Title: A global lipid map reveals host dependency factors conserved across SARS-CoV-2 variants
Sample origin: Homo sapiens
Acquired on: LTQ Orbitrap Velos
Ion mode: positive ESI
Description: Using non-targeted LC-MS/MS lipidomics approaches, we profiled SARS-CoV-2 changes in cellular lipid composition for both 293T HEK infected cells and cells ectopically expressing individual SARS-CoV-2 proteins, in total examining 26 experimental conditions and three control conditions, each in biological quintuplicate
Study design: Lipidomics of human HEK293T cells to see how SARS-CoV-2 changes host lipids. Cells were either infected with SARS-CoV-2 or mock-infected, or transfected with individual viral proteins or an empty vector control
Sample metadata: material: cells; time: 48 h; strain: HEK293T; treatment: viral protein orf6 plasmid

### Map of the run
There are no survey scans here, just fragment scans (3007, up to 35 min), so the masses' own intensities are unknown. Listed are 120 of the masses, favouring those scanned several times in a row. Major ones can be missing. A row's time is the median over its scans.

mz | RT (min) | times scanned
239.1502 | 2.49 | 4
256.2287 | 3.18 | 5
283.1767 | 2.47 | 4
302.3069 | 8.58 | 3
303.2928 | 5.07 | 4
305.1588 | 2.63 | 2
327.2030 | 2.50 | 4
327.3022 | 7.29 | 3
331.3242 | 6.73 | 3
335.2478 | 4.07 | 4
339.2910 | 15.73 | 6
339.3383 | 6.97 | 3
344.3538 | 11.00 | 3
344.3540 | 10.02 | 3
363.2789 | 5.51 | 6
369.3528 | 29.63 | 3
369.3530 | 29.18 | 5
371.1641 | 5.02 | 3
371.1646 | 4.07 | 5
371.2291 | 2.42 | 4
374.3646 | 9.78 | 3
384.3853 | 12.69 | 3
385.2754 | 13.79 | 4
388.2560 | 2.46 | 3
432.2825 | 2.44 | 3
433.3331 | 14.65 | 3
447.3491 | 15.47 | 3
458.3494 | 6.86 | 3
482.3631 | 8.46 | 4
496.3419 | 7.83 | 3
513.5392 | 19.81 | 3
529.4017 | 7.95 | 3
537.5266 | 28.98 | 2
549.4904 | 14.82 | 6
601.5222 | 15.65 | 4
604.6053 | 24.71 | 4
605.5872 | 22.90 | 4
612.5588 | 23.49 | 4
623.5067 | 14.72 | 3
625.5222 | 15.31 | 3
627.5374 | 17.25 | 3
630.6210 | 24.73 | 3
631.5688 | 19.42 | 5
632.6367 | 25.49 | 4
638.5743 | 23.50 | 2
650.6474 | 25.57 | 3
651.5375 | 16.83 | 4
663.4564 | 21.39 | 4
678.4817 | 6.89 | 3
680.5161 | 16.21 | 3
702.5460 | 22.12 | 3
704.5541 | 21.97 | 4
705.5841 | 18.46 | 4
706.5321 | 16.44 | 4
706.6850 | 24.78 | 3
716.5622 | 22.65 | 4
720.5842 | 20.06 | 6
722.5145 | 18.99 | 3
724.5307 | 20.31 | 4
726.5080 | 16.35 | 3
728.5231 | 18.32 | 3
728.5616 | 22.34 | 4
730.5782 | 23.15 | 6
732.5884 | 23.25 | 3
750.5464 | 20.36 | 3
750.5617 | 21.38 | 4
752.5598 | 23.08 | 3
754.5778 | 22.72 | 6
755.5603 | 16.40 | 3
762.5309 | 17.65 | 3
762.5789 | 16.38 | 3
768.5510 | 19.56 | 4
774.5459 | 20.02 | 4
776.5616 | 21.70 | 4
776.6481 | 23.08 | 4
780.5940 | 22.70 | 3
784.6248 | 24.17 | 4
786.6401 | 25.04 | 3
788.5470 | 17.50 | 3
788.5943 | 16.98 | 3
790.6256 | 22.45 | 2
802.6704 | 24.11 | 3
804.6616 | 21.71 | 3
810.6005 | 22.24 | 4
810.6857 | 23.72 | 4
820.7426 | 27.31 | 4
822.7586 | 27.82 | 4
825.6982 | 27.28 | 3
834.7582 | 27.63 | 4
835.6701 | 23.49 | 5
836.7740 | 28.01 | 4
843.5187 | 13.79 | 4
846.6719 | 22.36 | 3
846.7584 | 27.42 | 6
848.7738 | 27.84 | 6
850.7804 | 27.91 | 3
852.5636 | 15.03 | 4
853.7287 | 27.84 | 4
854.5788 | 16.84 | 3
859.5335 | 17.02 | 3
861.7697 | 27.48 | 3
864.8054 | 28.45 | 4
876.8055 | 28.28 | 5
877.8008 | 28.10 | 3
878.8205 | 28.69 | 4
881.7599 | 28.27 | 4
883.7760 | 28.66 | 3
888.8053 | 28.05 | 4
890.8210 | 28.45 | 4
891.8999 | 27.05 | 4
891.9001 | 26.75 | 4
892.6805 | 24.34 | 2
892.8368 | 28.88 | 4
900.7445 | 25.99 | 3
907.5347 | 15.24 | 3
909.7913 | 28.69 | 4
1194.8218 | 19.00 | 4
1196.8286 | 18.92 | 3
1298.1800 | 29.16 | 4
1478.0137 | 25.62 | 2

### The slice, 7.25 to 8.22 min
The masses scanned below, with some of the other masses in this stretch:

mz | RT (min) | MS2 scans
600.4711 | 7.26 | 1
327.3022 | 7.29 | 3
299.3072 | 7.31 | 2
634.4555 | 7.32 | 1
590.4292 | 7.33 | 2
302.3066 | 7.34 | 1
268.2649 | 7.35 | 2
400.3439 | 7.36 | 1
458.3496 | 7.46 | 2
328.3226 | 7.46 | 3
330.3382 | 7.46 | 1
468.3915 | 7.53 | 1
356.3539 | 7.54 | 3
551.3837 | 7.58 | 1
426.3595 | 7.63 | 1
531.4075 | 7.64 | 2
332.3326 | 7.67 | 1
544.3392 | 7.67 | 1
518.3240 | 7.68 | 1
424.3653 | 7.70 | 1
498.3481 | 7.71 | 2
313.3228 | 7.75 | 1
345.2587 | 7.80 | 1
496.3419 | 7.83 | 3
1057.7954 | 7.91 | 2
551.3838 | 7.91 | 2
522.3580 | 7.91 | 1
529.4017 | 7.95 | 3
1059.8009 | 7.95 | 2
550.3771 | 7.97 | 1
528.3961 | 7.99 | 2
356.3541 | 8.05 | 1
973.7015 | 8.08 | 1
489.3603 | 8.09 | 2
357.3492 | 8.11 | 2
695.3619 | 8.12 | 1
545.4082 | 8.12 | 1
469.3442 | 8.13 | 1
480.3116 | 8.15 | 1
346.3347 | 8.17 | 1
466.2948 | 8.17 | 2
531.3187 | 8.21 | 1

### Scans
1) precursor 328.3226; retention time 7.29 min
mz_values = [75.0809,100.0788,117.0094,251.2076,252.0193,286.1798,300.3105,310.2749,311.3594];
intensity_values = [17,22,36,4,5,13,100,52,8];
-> Tentative composition C20H42NO2+. Some main peaks are unassigned, so the spectrum may be mixed.

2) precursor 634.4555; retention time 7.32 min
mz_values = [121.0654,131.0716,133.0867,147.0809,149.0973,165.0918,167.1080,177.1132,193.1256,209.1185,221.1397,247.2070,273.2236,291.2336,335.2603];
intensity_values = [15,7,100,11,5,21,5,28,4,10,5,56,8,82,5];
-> Tentatively Nonoxynol-9, CCCCCCCCCc1ccc(OCCOCCOCCOCCOCCOCCOCCOCCOCCO)cc1 (C33H60O10, [M+NH4]+). Class: Phenol ethers.
Possible structures for C33H60O10 [M+NH4]+ (probability): Nonoxynol-9, CCCCCCCCCc1ccc(OCCOCCOCCOCCOCCOCCOCCOCCOCCO)cc1 (0.51); CCC(C)CCC(CC)c1ccc(OCCOCCOCCOCCOCCOCCOCCOCCOCCO)cc1 (0.07); CCC(C)CC(C)(CC)c1ccc(OCCOCCOCCOCCOCCOCCOCCOCCOCCO)cc1 (0.06); CCCCCCC(C)(C)c1ccc(OCCOCCOCCOCCOCCOCCOCCOCCOCCO)cc1 (0.05); none of these (0.31)
Annotated peaks: 335.2603 = C21H35O3+; 291.2336 = C19H31O2+; 273.2236 = C19H29O+; 247.2070 = C17H27O+; 221.1397 = C10H21O5+; 209.1185 = C12H17O3+; 177.1132 = C8H17O4+; 167.1080 = C10H15O2+; 165.0918 = C10H13O2+; 149.0973 = C10H13O+; 147.0809 = C10H11O+; 133.0867 = C6H13O3+; 131.0716 = C6H11O3+; 121.0654 = C8H9O+

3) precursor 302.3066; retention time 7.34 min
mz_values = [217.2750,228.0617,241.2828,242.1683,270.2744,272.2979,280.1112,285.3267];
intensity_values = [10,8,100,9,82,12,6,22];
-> The ion is C18H40NO2+. Some main peaks are unassigned, so the spectrum may be mixed.

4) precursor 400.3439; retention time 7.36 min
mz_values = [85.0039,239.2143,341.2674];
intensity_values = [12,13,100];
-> The ion is C23H46NO4+.

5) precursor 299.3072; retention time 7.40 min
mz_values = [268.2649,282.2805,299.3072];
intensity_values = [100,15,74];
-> Tentatively N-[3-(methylamino)propyl]tetradecanamide, CCCCCCCCCCCCCC(=O)NCCCNC or a related isomer (C18H38N2O, [M+H]+).
Possible structures for C18H38N2O [M+H]+ (probability): N-[3-(methylamino)propyl]tetradecanamide, CCCCCCCCCCCCCC(=O)NCCCNC (0.42); none of these (0.58)
Annotated peaks: 299.3072 = precursor; 282.2805 = C18H36NO+ loss of NH3; 268.2649 = C17H34NO+ loss of CH5N

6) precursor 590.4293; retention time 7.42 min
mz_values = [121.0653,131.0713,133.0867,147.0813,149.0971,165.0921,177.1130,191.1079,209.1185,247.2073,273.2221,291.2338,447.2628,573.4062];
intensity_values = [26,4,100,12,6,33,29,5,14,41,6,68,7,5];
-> Tentatively CCCCCCCCCc1ccc(OCCOCCOCCOCCOCCOCCOCCOCCO)cc1 or a related isomer (C31H56O9, [M+NH4]+).
Possible structures for C31H56O9 [M+NH4]+ (probability): CCCCCCCCCc1ccc(OCCOCCOCCOCCOCCOCCOCCOCCO)cc1 (0.29); CCC(C)CCC(CC)c1ccc(OCCOCCOCCOCCOCCOCCOCCOCCO)cc1 (0.04); CCCCCCC(C)(C)c1ccc(OCCOCCOCCOCCOCCOCCOCCOCCO)cc1 (0.04); CCCCC(CCCC)c1ccc(OCCOCCOCCOCCOCCOCCOCCOCCO)cc1 (0.03); none of these (0.60)
Annotated peaks: 291.2338 = C19H31O2+; 273.2221 = C19H29O+; 247.2073 = C17H27O+; 209.1185 = C12H17O3+; 191.1079 = C12H15O2+; 165.0921 = C10H13O2+; 149.0971 = C10H13O+; 147.0813 = C10H11O+; 131.0713 = C6H11O3+; 121.0653 = C8H9O+

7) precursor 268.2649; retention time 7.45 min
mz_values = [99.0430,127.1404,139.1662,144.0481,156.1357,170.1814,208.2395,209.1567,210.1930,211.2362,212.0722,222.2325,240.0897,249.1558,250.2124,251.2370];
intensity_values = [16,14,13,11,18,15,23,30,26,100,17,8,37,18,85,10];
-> Tentative composition C17H34NO+. A better scan would help confirm this. Some main peaks are unassigned, so the spectrum may be mixed.

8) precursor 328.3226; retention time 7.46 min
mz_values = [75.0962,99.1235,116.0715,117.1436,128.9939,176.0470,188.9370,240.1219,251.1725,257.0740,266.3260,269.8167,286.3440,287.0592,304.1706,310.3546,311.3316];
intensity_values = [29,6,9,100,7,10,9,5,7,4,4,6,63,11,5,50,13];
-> Tentative composition C20H42NO2+. Some main peaks are unassigned, so the spectrum may be mixed.

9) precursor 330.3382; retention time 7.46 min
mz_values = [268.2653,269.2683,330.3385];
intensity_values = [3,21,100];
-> The ion is C20H44NO2+. A better scan would help confirm this.

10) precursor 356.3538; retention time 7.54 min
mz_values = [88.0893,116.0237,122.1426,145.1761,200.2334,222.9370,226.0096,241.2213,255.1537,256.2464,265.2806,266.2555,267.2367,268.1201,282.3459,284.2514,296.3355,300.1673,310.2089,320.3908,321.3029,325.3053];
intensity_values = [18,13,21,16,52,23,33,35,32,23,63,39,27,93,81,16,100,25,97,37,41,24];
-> Tentative composition C22H46NO2+. Some main peaks are unassigned, so the spectrum may be mixed.

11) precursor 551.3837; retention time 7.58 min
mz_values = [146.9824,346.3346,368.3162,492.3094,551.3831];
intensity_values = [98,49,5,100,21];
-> Tentative composition C32H52N2NaO4+. Another ion of the same compound would help confirm this.

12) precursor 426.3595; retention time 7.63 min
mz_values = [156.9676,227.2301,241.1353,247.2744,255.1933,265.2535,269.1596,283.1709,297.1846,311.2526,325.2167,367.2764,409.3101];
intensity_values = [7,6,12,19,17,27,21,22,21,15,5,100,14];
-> Tentative composition C25H48NO4+. Some main peaks are unassigned, so the spectrum may be mixed.

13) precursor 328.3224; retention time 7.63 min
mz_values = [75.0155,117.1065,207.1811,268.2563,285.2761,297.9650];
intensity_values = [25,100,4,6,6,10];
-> The ion is C20H42NO2+. Some main peaks are unassigned, so the spectrum may be mixed.

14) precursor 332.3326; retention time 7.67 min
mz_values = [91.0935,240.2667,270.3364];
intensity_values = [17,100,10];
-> Tentative composition C23H42N+.

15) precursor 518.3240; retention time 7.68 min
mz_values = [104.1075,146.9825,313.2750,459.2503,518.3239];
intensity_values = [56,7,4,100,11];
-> Probably LPC 16:0, C24H50NO7P, as [M+Na]+.
Annotated peaks: 518.3239 = precursor; 459.2503 = C21H41NaO7P+ loss of C3H9N; 313.2750 = C19H37O3+; 146.9825 = C2H5NaO4P+; 104.1075 = C5H14NO+

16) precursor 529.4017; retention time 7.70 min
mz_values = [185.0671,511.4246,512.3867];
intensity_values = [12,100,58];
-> Tentative composition C32H53N2O4+. A better scan would help confirm this. Some main peaks are unassigned, so the spectrum may be mixed.

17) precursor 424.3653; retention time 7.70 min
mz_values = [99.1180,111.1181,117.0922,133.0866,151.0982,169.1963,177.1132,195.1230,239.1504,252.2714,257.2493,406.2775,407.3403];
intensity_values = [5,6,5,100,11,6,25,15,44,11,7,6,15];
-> [M+NH4]+ of C22H46O6; probably Laureth-5, CCCCCCCCCCCCOCCOCCOCCOCCOCCO or a near isomer. Class: Organooxygen compounds.
Annotated peaks: 239.1504 = C10H23O6+ loss of C12H27N; 195.1230 = C8H19O5+; 169.1963 = C12H25+; 151.0982 = C6H15O4+; 117.0922 = C6H13O2+; 111.1181 = C8H15+; 99.1180 = C7H15+

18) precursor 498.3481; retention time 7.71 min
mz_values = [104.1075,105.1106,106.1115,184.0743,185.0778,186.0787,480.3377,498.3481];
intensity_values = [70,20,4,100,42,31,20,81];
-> Tentative composition C24H51NO7P+. Class: Glycerophospholipids. The selected precursor is its M+2 isotope peak.

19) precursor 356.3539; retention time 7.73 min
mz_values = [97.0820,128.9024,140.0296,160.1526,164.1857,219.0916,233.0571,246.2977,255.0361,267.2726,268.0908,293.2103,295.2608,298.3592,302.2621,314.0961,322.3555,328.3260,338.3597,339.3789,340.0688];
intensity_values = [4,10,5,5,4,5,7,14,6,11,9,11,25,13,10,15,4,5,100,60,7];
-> Tentative composition C22H46NO2+. Some main peaks are unassigned, so the spectrum may be mixed.

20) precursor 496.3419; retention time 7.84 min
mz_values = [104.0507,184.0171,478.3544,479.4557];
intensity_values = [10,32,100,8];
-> Tentative composition C24H51NO7P+. Some main peaks are unassigned, so the spectrum may be mixed.

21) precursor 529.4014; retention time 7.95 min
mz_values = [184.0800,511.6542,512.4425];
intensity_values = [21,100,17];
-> Tentative composition C32H53N2O4+. A better scan would help confirm this. Some main peaks are unassigned, so the spectrum may be mixed.

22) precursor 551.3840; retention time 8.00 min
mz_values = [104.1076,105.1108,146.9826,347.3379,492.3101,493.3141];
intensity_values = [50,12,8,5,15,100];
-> Mass differences fit C3H9N to 492.3101. Small ions: 104.1076 C5H14NO+. Commonly read as 104.1076 (choline), though other structures fit.

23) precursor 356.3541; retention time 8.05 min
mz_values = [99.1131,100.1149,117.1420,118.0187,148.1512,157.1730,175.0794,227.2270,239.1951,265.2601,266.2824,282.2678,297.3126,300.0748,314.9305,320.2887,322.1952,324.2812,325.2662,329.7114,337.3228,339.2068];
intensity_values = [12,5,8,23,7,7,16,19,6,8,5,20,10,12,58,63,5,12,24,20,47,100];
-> Tentative composition C22H46NO2+. Some main peaks are unassigned, so the spectrum may be mixed.

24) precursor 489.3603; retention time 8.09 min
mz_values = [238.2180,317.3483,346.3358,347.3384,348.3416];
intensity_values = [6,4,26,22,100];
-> Tentative composition C30H49O5+. A better scan would help confirm this.

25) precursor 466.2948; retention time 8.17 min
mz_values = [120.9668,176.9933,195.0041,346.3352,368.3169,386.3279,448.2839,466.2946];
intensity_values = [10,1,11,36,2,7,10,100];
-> Mass differences fit H2O to 448.2839, HPO3 to 386.3279.

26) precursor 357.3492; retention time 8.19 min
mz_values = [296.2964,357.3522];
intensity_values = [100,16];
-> C21H45N2O2+; most likely C21H44N2O2 as [M+H]+. No structure assigned. A better scan would help confirm this.
Possible structures for C21H44N2O2 [M+H]+ (probability): 3-(hexadecanoylamino)-N,N-dimethylpropan-1-amine oxide, CCCCCCCCCCCCCCCC(=O)NCCC[N+](C)(C)[O-] (0.45); none of these (0.55)
Annotated peaks: 357.3522 = precursor; 296.2964 = C19H38NO+ loss of C2H7NO

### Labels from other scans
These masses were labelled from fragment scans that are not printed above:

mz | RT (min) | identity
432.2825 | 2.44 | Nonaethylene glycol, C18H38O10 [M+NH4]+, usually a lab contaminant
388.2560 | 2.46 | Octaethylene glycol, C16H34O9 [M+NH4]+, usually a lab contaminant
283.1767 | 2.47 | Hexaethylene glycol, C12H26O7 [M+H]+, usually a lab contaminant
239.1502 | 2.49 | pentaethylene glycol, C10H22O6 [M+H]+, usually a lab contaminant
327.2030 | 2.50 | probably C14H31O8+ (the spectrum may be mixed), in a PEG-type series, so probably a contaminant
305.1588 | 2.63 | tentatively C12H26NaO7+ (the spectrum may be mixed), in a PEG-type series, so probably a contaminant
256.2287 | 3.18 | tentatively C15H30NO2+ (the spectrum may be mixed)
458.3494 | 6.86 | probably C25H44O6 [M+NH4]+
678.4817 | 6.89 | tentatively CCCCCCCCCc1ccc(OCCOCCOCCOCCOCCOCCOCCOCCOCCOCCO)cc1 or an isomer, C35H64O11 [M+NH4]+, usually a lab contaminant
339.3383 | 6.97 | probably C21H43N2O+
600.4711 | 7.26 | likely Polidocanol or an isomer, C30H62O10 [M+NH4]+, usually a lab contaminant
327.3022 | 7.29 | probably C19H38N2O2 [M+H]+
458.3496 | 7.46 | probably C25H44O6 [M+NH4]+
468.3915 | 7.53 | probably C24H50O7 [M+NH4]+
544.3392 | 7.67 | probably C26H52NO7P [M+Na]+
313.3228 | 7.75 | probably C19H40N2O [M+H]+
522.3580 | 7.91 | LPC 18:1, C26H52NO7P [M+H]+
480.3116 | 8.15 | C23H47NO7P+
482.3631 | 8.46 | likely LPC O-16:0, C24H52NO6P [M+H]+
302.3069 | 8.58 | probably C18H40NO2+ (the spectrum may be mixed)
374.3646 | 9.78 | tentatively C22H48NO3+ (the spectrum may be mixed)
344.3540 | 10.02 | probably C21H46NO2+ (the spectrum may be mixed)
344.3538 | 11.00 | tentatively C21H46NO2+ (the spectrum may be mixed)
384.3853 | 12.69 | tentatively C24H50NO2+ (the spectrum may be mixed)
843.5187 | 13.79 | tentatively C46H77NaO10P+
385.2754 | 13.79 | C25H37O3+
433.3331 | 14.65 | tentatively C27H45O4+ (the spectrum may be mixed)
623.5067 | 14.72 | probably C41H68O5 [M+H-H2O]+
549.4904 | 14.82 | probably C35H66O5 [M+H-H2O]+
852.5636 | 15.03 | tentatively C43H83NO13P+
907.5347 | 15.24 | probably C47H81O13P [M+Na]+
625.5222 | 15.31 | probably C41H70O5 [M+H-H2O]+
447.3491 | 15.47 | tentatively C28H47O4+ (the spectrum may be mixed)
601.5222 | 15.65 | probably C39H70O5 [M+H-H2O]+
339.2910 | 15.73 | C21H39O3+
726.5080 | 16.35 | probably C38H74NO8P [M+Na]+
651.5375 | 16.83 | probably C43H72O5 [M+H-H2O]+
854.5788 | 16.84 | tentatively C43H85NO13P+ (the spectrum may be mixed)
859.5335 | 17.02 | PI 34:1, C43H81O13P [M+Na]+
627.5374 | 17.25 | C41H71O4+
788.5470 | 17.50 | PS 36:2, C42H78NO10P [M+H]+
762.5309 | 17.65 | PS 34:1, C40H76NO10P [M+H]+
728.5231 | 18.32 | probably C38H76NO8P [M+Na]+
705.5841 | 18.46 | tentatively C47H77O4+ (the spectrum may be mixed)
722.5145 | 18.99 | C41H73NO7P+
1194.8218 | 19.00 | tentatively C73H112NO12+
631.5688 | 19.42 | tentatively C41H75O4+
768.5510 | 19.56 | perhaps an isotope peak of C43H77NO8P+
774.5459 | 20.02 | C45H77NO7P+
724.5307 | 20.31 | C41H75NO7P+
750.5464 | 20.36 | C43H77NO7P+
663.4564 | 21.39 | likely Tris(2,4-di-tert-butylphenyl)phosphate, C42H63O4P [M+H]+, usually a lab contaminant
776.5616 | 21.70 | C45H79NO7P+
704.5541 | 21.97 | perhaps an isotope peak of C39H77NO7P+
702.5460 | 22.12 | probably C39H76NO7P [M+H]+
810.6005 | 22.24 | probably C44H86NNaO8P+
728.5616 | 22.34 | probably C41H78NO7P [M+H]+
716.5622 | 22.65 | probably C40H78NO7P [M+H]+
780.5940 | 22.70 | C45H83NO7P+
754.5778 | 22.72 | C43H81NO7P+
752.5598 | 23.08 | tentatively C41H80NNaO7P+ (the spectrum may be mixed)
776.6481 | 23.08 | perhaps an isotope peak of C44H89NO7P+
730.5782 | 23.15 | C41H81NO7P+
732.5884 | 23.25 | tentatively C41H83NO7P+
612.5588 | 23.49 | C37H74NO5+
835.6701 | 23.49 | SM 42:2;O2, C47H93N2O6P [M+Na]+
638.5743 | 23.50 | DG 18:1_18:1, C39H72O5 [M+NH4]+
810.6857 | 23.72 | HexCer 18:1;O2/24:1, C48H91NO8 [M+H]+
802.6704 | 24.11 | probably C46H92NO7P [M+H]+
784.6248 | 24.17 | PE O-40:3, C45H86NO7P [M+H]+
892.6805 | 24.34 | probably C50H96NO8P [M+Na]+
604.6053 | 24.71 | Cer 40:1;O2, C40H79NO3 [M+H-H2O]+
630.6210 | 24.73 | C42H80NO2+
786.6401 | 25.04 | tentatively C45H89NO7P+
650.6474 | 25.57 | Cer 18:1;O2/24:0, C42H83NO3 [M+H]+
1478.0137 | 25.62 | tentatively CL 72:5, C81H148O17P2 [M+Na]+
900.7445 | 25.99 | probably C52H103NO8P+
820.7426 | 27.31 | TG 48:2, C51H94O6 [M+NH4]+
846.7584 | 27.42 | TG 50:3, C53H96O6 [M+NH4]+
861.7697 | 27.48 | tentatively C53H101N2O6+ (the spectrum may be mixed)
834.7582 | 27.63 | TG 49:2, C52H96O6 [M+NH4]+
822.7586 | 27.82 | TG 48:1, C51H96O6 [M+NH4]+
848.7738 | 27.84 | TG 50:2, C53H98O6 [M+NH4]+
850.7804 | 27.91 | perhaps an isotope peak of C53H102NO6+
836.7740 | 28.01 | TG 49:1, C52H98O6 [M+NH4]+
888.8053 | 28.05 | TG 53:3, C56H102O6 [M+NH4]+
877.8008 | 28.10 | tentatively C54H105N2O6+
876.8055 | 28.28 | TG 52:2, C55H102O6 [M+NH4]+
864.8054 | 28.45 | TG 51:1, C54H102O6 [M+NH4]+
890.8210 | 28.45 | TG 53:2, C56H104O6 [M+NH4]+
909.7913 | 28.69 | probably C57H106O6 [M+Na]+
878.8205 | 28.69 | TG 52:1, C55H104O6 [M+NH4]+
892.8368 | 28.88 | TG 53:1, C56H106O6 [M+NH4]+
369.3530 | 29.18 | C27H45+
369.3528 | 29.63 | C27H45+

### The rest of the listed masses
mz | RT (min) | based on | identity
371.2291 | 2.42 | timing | probably [M+H]+ of the molecule that gives 388.2560 (Octaethylene glycol), usually a lab contaminant
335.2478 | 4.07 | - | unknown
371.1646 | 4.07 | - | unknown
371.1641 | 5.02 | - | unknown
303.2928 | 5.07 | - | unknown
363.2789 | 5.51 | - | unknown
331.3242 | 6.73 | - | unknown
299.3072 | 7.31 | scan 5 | tentatively N-[3-(methylamino)propyl]tetradecanamide or an isomer, C18H38N2O [M+H]+, usually a lab contaminant
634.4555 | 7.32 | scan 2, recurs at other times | tentatively Nonoxynol-9, C33H60O10 [M+NH4]+, usually a lab contaminant (perhaps background, or a peak's tail)
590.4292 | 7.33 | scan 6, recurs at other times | tentatively CCCCCCCCCc1ccc(OCCOCCOCCOCCOCCOCCOCCOCCO)cc1 or an isomer, C31H56O9 [M+NH4]+, usually a lab contaminant (perhaps background, or a peak's tail)
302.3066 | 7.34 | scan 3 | probably C18H40NO2+ (the spectrum may be mixed)
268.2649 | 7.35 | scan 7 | tentatively C17H34NO+ (the spectrum may be mixed)
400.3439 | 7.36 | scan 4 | probably C23H46NO4+
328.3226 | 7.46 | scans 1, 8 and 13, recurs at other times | tentatively C20H42NO2+ (the spectrum may be mixed) (perhaps background, or a peak's tail)
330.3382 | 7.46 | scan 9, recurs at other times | probably C20H44NO2+ (perhaps background, or a peak's tail)
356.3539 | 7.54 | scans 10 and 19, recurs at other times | tentatively C22H46NO2+ (the spectrum may be mixed) (perhaps background, or a peak's tail)
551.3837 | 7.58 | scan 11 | tentatively C32H52N2NaO4+
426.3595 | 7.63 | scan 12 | tentatively C25H48NO4+ (the spectrum may be mixed)
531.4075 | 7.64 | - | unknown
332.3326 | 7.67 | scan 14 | tentatively C23H42N+
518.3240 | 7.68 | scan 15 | likely LPC 16:0, C24H50NO7P [M+Na]+
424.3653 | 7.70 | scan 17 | likely Laureth-5 or an isomer, C22H46O6 [M+NH4]+, usually a lab contaminant
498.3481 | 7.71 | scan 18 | perhaps an isotope peak of C24H51NO7P+
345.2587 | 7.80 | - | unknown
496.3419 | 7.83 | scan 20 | tentatively C24H51NO7P+ (the spectrum may be mixed)
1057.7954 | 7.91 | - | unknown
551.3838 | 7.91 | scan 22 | unknown
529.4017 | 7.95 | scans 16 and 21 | tentatively C32H53N2O4+ (the spectrum may be mixed)
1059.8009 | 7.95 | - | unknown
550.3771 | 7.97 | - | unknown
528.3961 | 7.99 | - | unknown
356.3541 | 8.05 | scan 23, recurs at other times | tentatively C22H46NO2+ (the spectrum may be mixed) (perhaps background, or a peak's tail)
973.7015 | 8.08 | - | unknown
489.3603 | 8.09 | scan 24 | tentatively C30H49O5+
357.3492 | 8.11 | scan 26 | probably C21H44N2O2 [M+H]+
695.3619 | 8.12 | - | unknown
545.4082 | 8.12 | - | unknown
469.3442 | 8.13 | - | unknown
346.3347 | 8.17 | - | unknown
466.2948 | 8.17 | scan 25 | unknown
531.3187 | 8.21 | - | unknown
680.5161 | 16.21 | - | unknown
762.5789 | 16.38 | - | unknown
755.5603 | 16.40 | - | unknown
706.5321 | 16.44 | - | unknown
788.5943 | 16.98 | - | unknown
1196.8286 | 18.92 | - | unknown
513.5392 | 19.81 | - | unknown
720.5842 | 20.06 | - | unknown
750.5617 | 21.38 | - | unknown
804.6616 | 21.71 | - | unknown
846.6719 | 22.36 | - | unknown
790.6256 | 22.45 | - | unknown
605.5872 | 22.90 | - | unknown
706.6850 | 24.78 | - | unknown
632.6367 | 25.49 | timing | probably [M+H-H2O]+ of the molecule that gives 650.6474 (Cer 18:1;O2/24:0)
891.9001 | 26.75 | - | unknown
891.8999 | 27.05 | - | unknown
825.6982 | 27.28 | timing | probably [M+Na]+ of the molecule that gives 820.7426 (TG 48:2)
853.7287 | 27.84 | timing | probably [M+Na]+ of the molecule that gives 848.7738 (TG 50:2)
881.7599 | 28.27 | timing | probably [M+Na]+ of the molecule that gives 876.8055 (TG 52:2)
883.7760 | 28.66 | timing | probably [M+Na]+ of the molecule that gives 878.8205 (TG 52:1)
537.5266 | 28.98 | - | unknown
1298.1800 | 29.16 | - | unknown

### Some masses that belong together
- At 2.46 min, 2 masses probably come from one molecule, Octaethylene glycol (C16H34O9), usually a lab contaminant: 388.2560 [M+NH4]+ and 371.2291 [M+H]+.
- At 25.57 min, 2 masses probably come from one molecule, Cer 18:1;O2/24:0 (C42H83NO3): 650.6474 [M+H]+ and 632.6367 [M+H-H2O]+.
- At 27.31 min, 2 masses probably come from one molecule, TG 48:2 (C51H94O6): 820.7426 [M+NH4]+ and 825.6982 [M+Na]+.
- At 27.84 min, 2 masses probably come from one molecule, TG 50:2 (C53H98O6): 848.7738 [M+NH4]+ and 853.7287 [M+Na]+.
- At 28.28 min, 2 masses probably come from one molecule, TG 52:2 (C55H102O6): 876.8055 [M+NH4]+ and 881.7599 [M+Na]+.
- At 28.69 min, 2 masses probably come from one molecule, TG 52:1 (C55H104O6): 878.8205 [M+NH4]+ and 883.7760 [M+Na]+.